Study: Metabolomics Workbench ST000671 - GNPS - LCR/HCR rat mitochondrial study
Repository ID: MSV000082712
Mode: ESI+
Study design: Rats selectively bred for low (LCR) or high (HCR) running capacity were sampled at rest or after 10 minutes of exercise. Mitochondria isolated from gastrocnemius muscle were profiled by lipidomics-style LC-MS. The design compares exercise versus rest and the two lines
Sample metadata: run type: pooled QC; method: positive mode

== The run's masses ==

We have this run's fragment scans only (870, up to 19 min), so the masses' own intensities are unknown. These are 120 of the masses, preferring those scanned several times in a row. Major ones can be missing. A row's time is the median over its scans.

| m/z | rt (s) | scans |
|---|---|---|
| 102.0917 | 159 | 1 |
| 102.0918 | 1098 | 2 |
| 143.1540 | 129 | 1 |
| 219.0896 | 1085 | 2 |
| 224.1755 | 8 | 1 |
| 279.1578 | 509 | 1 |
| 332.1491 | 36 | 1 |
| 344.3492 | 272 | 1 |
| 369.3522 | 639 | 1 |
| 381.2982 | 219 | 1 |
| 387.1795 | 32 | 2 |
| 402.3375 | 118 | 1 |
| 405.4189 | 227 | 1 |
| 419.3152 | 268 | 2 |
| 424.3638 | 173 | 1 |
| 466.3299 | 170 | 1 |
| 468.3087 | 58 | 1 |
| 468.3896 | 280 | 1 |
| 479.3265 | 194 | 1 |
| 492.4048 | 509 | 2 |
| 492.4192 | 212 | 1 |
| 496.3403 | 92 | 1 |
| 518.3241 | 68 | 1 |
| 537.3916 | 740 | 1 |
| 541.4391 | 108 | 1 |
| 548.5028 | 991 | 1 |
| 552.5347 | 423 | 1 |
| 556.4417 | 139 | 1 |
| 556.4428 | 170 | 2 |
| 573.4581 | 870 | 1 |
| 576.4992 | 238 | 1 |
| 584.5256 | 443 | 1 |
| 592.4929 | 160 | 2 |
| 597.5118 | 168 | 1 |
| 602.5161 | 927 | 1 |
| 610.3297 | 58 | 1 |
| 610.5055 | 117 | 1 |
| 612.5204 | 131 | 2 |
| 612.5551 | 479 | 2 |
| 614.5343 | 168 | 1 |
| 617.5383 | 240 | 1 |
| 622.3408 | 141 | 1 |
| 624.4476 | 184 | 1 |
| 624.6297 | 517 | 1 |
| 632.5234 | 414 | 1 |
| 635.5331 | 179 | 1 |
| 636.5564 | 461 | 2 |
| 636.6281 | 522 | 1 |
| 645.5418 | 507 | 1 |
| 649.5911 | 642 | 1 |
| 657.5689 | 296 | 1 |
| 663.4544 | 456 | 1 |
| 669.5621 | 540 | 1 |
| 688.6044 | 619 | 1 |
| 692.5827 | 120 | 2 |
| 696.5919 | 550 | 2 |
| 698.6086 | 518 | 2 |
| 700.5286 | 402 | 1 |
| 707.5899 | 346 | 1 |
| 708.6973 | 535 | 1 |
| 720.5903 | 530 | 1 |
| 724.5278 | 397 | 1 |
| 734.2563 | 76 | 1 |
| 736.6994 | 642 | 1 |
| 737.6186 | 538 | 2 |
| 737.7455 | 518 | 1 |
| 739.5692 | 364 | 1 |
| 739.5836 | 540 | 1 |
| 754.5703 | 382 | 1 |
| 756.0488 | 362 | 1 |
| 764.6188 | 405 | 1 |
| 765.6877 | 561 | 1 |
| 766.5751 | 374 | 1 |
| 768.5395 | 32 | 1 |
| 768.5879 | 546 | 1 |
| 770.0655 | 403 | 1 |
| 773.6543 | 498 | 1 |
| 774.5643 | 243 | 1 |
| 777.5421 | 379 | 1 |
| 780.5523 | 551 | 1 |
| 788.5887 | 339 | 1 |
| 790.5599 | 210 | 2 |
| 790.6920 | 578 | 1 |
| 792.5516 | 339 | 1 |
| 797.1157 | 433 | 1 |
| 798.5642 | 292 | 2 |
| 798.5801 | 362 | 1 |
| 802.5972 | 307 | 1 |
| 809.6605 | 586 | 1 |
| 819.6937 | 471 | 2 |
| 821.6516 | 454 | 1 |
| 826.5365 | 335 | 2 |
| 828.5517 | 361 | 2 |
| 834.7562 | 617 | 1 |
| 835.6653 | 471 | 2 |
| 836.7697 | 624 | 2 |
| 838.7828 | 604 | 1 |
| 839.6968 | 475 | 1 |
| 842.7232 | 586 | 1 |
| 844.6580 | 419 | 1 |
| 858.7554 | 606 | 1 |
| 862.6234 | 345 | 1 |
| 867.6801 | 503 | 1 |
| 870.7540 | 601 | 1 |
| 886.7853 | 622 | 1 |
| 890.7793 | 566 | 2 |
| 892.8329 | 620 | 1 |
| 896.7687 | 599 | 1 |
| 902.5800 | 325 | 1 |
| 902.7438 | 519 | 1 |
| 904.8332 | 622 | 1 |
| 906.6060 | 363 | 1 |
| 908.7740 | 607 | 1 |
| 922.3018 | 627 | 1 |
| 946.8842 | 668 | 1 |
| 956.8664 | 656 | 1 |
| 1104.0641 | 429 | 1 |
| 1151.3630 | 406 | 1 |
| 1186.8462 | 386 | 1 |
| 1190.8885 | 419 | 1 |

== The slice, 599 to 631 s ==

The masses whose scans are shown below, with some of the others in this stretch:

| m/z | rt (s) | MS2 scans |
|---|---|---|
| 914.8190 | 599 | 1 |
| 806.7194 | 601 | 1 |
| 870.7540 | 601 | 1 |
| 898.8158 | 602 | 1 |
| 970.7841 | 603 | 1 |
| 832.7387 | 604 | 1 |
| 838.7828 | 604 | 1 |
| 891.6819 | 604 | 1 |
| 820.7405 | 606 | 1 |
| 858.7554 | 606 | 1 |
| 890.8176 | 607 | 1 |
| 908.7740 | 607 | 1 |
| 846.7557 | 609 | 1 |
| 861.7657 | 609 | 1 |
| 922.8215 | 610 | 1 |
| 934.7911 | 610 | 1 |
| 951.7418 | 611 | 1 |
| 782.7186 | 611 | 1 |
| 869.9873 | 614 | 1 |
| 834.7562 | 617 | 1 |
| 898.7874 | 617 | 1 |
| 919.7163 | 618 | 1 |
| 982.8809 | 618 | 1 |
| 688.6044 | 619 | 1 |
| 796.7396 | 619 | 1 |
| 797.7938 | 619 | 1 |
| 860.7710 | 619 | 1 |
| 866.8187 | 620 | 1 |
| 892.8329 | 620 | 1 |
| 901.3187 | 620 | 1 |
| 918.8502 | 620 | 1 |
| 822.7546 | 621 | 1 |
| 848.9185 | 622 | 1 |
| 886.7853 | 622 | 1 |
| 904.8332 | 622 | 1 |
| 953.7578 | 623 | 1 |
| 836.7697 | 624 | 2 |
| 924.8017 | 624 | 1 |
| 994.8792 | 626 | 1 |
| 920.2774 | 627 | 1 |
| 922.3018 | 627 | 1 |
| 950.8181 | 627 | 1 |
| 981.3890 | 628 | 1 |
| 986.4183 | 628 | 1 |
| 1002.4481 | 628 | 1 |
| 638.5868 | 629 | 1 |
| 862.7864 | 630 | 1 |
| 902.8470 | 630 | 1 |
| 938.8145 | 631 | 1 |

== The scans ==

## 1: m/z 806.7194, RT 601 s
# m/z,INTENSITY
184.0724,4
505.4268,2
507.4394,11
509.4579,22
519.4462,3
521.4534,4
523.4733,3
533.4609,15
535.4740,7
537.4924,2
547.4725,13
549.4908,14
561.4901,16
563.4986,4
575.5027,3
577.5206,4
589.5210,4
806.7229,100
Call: Level 3: TG 47:2 | C50H92O6 | [M+NH4]+. Only the total of carbons and double bonds is known.
Annotated peaks: 505.4268: C32H57O4+; 507.4394: C32H59O4+; 509.4579: C32H61O4+; 523.4733: C33H63O4+; 535.4740: C34H63O4+; 547.4725: C35H63O4+; 549.4908: C35H65O4+; 561.4901: C36H65O4+; 575.5027: C37H67O4+; 577.5206: C37H69O4+; 589.5210: C38H69O4+; 806.7229: precursor

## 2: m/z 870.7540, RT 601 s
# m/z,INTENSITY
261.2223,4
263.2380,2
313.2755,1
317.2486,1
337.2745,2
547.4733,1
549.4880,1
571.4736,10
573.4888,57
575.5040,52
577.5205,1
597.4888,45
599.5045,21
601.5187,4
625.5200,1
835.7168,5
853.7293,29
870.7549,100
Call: Level 3: TG 52:5 | C55H96O6 | [M+NH4]+. Only the total of carbons and double bonds is known.
Annotated peaks: 261.2223: C18H29O+; 571.4736: C37H63O4+; 573.4888: C37H65O4+; 575.5040: C37H67O4+; 597.4888: C39H65O4+; 599.5045: C39H67O4+; 601.5187: C39H69O4+; 835.7168: C55H95O5+ (H2O + NH3 lost); 853.7293: C55H97O6+ (NH3 lost); 870.7549: precursor

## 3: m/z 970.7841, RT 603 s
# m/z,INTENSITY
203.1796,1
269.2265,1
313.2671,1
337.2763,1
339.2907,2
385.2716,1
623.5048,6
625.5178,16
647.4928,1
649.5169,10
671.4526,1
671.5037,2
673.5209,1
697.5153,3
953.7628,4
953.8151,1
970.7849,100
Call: Lipid: TG 60:11 (C63H100O6, [M+NH4]+).
Annotated peaks: 203.1796: C15H23+; 339.2907: C21H39O3+; 623.5048: C41H67O4+; 625.5178: C41H69O4+; 649.5169: C43H69O4+; 671.5037: C45H67O4+; 953.7628: C63H101O6+ (NH3 lost); 970.7849: precursor

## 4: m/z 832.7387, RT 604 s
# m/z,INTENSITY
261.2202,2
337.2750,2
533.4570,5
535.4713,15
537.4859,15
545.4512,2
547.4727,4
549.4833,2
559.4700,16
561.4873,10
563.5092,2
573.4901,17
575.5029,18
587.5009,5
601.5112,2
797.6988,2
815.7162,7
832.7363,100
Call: Lipid: TG 49:3 (C52H94O6, [M+NH4]+). Only the total of carbons and double bonds is known.
Annotated peaks: 261.2202: C18H29O+; 337.2750: C21H37O3+; 533.4570: C34H61O4+; 535.4713: C34H63O4+; 537.4859: C34H65O4+; 547.4727: C35H63O4+; 559.4700: C36H63O4+; 561.4873: C36H65O4+; 573.4901: C37H65O4+; 575.5029: C37H67O4+; 587.5009: C38H67O4+; 797.6988: C52H93O5+ (H2O + NH3 lost); 815.7162: C52H95O6+ (NH3 lost); 832.7363: precursor

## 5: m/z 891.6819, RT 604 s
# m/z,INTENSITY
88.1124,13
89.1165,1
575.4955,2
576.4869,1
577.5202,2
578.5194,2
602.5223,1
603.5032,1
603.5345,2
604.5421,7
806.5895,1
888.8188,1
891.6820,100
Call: Appears at about the same time as scan 2, and together they fit one molecule, C55H96O6, as [M+NH4]+ there and [M+K]+ here. The ion is then C55H96KO6+.
Annotated peaks: 575.4955: C39H68K+; 577.5202: C37H69O4+; 578.5194: C39H71K+•; 603.5345: C39H71O4+; 604.5421: C39H72O4+•; 891.6820: precursor

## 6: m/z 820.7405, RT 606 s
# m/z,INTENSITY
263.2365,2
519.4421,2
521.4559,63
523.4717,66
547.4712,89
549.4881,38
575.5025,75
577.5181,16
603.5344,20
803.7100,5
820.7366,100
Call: [M+NH4]+ of TG 48:2, C51H94O6 (rule-based lipid annotation). Sum composition; the individual chains are not resolved.
Annotated peaks: 521.4559: C33H61O4+; 523.4717: C33H63O4+; 547.4712: C35H63O4+; 549.4881: C35H65O4+; 575.5025: C37H67O4+; 577.5181: C37H69O4+; 603.5344: C39H71O4+; 803.7100: C51H95O6+ (NH3 lost); 820.7366: precursor

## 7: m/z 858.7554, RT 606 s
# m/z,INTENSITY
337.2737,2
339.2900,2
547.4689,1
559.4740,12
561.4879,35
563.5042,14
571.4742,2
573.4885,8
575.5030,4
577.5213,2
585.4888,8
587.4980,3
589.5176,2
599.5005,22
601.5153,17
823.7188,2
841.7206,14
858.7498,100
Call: Formula only (level 4): ion C54H100NO6+; adduct uncertain.
Annotated peaks: 337.2737: C21H37O3+; 339.2900: C21H39O3+; 559.4740: C36H63O4+; 561.4879: C36H65O4+; 563.5042: C36H67O4+; 571.4742: C37H63O4+; 573.4885: C37H65O4+; 575.5030: C37H67O4+; 577.5213: C37H69O4+; 585.4888: C38H65O4+; 589.5176: C38H69O4+; 823.7188: C54H95O5+ (H2O + NH3 lost); 858.7498: precursor

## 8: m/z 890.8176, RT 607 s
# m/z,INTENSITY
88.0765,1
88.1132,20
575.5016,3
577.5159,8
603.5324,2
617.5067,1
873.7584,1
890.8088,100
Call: Low-mass fragments fit 88.1132 C5H14N+, 88.0765 C4H10NO+.

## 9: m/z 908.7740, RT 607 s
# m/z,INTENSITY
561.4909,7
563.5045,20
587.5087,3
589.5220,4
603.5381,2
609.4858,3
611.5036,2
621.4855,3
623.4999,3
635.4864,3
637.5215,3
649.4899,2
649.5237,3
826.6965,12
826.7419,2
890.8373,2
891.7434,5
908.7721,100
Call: Ion formula C58H102NO6+; adduct and structure open. (p = 0.98).
Annotated peaks: 561.4909: C36H65O4+; 563.5045: C36H67O4+; 587.5087: C41H65NO+•; 589.5220: C38H69O4+; 603.5381: C39H71O4+; 609.4858: C40H65O4+; 611.5036: C40H67O4+; 621.4855: C41H65O4+; 637.5215: C42H69O4+; 649.5237: C43H69O4+; 826.6965: C52H92NO6+ (C6H10 lost); 891.7434: C58H99O6+ (NH3 lost); 908.7721: precursor

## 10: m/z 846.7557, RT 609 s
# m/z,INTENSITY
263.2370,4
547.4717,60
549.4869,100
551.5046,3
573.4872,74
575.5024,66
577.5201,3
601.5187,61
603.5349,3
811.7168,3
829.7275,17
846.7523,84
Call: [M+NH4]+ of TG 50:3, C53H96O6 (rule-based lipid annotation). Sum composition; the individual chains are not resolved.
Annotated peaks: 263.2370: C18H31O+; 547.4717: C35H63O4+; 549.4869: C35H65O4+; 573.4872: C37H65O4+; 575.5024: C37H67O4+; 601.5187: C39H69O4+; 829.7275: C53H97O6+ (NH3 lost); 846.7523: precursor

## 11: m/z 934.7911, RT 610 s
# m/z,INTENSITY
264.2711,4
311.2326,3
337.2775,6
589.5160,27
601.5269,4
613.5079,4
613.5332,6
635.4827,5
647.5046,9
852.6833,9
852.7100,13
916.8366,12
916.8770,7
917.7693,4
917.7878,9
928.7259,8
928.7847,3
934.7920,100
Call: Best ion formula, uncertain: C60H104NO6+. A better scan would help confirm this.

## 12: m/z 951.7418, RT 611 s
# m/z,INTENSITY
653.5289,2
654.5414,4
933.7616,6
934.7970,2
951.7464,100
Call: Ion formula C61H100NaO6+; adduct and structure open. This ion alone may not settle the call.

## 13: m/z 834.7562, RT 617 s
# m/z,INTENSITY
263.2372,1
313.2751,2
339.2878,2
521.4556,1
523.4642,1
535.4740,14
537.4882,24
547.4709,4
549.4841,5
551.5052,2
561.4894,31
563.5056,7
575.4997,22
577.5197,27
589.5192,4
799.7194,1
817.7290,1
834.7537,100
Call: Lipid: TG 49:2 (C52H96O6, [M+NH4]+). Sum composition; the individual chains are not resolved.
Annotated peaks: 313.2751: C19H37O3+; 535.4740: C34H63O4+; 537.4882: C34H65O4+; 547.4709: C35H63O4+; 551.5052: C35H67O4+; 561.4894: C36H65O4+; 563.5056: C36H67O4+; 577.5197: C37H69O4+; 589.5192: C38H69O4+; 834.7537: precursor

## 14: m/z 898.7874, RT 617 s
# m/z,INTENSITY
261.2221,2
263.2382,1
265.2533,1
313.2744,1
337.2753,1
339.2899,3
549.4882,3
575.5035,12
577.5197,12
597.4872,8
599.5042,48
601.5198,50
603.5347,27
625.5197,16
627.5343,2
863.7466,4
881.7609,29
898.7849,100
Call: Level 3: TG 54:5 | C57H100O6 | [M+NH4]+.
Annotated peaks: 261.2221: C18H29O+; 339.2899: C21H39O3+; 549.4882: C35H65O4+; 575.5035: C37H67O4+; 577.5197: C37H69O4+; 597.4872: C39H65O4+; 599.5042: C39H67O4+; 601.5198: C39H69O4+; 603.5347: C39H71O4+; 625.5197: C41H69O4+; 627.5343: C41H71O4+; 863.7466: C57H99O5+ (H2O + NH3 lost); 881.7609: C57H101O6+ (NH3 lost); 898.7849: precursor

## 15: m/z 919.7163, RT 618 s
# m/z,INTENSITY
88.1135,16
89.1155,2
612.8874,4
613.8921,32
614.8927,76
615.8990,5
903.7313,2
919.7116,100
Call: Appears at about the same time as scan 14, and the two masses fit one molecule, C57H100O6, as [M+NH4]+ there and [M+K]+ here. The ion is then C57H100KO6+.

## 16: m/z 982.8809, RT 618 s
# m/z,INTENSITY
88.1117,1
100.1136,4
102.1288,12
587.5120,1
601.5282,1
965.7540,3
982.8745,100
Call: Best ion formula, uncertain: C63H116NO6+. (p = 0.82)

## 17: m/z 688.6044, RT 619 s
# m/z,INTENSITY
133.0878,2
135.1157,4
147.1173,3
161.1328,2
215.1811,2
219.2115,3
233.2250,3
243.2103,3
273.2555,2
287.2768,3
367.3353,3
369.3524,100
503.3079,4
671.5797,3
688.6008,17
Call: cholesteryl ester; CE 20:5; C47H74O2; [M+NH4]+. Double-bond position and branching are not determined.
Annotated peaks: 369.3524: C27H45+; 688.6008: precursor

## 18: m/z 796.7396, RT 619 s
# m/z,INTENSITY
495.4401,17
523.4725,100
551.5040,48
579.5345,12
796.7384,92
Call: triacylglycerol; TG 46:0; C49H94O6; [M+NH4]+.
Annotated peaks: 495.4401: C31H59O4+; 523.4725: C33H63O4+; 551.5040: C35H67O4+; 579.5345: C37H71O4+; 796.7384: precursor

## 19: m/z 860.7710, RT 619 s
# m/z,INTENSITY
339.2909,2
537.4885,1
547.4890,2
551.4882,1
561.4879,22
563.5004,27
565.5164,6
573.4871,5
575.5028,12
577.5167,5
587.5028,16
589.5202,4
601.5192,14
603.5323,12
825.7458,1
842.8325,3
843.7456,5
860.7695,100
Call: [M+NH4]+ of TG 51:3, C54H98O6 (rule-based lipid annotation). Sum composition; the individual chains are not resolved.
Annotated peaks: 339.2909: C21H39O3+; 537.4885: C34H65O4+; 561.4879: C36H65O4+; 573.4871: C37H65O4+; 575.5028: C37H67O4+; 577.5167: C37H69O4+; 587.5028: C38H67O4+; 589.5202: C38H69O4+; 601.5192: C39H69O4+; 603.5323: C39H71O4+; 843.7456: C54H99O6+ (NH3 lost); 860.7695: precursor

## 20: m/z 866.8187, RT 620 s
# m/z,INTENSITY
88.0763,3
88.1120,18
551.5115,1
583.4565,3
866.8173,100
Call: Best ion formula, uncertain: C54H108NO6+. (p = 0.84)

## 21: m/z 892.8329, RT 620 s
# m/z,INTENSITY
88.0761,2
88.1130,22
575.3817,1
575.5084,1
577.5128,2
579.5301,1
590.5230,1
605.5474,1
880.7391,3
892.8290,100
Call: Best ion formula, uncertain: C56H110NO6+. A better scan would help confirm this. (p = 0.81)

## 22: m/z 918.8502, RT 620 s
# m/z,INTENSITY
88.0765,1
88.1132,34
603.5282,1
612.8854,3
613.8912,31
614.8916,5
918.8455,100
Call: Best ion formula, uncertain: C58H112NO6+.

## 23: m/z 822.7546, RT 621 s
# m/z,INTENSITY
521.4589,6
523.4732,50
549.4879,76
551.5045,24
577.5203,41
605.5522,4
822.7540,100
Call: Level 3: TG 48:1 | C51H96O6 | [M+NH4]+. Sum composition; the individual chains are not resolved.
Annotated peaks: 521.4589: C33H61O4+; 523.4732: C33H63O4+; 549.4879: C35H65O4+; 551.5045: C35H67O4+; 577.5203: C37H69O4+; 605.5522: C39H73O4+; 822.7540: precursor

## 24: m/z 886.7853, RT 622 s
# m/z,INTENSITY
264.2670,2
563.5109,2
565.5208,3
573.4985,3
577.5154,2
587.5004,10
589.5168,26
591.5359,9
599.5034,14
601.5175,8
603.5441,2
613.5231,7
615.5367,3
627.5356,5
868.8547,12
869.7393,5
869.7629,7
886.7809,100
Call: [M+NH4]+ of TG 53:4, C56H100O6 (rule-based lipid annotation).
Annotated peaks: 565.5208: C36H69O4+; 589.5168: C38H69O4+; 591.5359: C38H71O4+; 599.5034: C39H67O4+; 601.5175: C39H69O4+; 613.5231: C40H69O4+; 615.5367: C40H71O4+; 627.5356: C41H71O4+; 869.7629: C56H101O6+ (NH3 lost); 886.7809: precursor

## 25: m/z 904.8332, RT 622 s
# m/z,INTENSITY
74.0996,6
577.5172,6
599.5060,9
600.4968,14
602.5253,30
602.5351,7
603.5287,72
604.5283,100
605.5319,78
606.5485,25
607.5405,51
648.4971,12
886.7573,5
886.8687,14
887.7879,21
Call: Best ion formula, uncertain: C57H110NO6+. The call may need more than this one scan.

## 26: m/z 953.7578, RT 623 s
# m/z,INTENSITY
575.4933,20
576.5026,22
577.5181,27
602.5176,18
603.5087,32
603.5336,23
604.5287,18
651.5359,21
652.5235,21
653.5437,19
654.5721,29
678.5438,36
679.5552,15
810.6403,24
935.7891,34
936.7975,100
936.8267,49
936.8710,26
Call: Ion formula C61H102NaO6+; adduct and structure open. This ion alone may not settle the call.

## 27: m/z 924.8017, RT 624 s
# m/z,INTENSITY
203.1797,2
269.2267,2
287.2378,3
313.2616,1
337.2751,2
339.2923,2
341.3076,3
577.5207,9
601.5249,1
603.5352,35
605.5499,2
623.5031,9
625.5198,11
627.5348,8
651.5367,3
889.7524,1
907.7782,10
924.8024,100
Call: Lipid: TG 56:6 (C59H102O6, [M+NH4]+). Sum composition; the individual chains are not resolved.
Annotated peaks: 203.1797: C15H23+; 269.2267: C20H29+; 287.2378: C20H31O+; 337.2751: C21H37O3+; 341.3076: C21H41O3+; 577.5207: C37H69O4+; 603.5352: C39H71O4+; 605.5499: C39H73O4+; 623.5031: C41H67O4+; 625.5198: C41H69O4+; 627.5348: C41H71O4+; 651.5367: C43H71O4+; 907.7782: C59H103O6+ (NH3 lost); 924.8024: precursor

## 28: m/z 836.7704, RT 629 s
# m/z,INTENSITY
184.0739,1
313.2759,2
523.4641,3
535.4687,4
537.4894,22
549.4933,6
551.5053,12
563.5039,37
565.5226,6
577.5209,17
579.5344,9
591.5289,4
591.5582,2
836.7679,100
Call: Lipid: TG 49:1 (C52H98O6, [M+NH4]+).
Annotated peaks: 313.2759: C19H37O3+; 537.4894: C34H65O4+; 551.5053: C35H67O4+; 563.5039: C36H67O4+; 565.5226: C36H69O4+; 577.5209: C37H69O4+; 579.5344: C37H71O4+; 836.7679: precursor

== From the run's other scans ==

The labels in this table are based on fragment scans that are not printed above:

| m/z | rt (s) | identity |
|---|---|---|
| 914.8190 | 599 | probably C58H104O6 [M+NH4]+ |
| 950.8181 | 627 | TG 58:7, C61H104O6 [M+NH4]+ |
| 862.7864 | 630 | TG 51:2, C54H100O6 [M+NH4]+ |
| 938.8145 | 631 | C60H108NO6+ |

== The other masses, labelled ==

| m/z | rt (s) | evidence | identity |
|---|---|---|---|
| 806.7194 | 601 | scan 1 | TG 47:2, C50H92O6 [M+NH4]+ |
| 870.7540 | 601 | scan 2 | TG 52:5, C55H96O6 [M+NH4]+ |
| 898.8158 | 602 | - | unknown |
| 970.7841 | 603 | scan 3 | TG 60:11, C63H100O6 [M+NH4]+ |
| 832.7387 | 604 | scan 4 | TG 49:3, C52H94O6 [M+NH4]+ |
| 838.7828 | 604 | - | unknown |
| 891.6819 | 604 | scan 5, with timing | probably [M+K]+ of the molecule that gives 870.7540 (TG 52:5) |
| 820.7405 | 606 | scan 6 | TG 48:2, C51H94O6 [M+NH4]+ |
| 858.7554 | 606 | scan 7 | C54H100NO6+ |
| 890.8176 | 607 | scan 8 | unknown |
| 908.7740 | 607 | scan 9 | C58H102NO6+ |
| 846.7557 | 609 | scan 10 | TG 50:3, C53H96O6 [M+NH4]+ |
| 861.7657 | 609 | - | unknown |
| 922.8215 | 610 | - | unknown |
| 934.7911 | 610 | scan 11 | tentatively C60H104NO6+ |
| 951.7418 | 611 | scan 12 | probably C61H100NaO6+ |
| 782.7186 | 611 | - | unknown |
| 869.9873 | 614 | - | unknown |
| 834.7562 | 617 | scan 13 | TG 49:2, C52H96O6 [M+NH4]+ |
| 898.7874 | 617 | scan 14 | TG 54:5, C57H100O6 [M+NH4]+ |
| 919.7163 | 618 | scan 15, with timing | probably [M+K]+ of the molecule that gives 898.7874 (TG 54:5) |
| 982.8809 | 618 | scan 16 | tentatively C63H116NO6+ |
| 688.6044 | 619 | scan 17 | CE 20:5, C47H74O2 [M+NH4]+ |
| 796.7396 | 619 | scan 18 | TG 46:0, C49H94O6 [M+NH4]+ |
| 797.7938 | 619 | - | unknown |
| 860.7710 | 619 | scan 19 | TG 51:3, C54H98O6 [M+NH4]+ |
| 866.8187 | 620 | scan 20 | tentatively C54H108NO6+ |
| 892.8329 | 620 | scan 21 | tentatively C56H110NO6+ |
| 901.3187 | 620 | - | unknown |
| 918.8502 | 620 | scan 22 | tentatively C58H112NO6+ |
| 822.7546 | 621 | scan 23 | TG 48:1, C51H96O6 [M+NH4]+ |
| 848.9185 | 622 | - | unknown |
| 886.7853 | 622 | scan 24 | TG 53:4, C56H100O6 [M+NH4]+ |
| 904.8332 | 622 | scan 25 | tentatively C57H110NO6+ |
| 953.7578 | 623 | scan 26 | probably C61H102NaO6+ |
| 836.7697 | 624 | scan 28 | TG 49:1, C52H98O6 [M+NH4]+ |
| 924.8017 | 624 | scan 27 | TG 56:6, C59H102O6 [M+NH4]+ |
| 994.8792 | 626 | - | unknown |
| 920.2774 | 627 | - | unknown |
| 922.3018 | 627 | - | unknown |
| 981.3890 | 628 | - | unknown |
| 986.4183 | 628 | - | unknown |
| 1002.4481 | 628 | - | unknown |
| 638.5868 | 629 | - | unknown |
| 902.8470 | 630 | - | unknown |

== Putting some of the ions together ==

- At 601 s, 2 masses probably come from one molecule, TG 52:5 (C55H96O6): 870.7540 [M+NH4]+ and 891.6819 [M+K]+.
- At 617 s, 2 masses probably come from one molecule, TG 54:5 (C57H100O6): 898.7874 [M+NH4]+ and 919.7163 [M+K]+.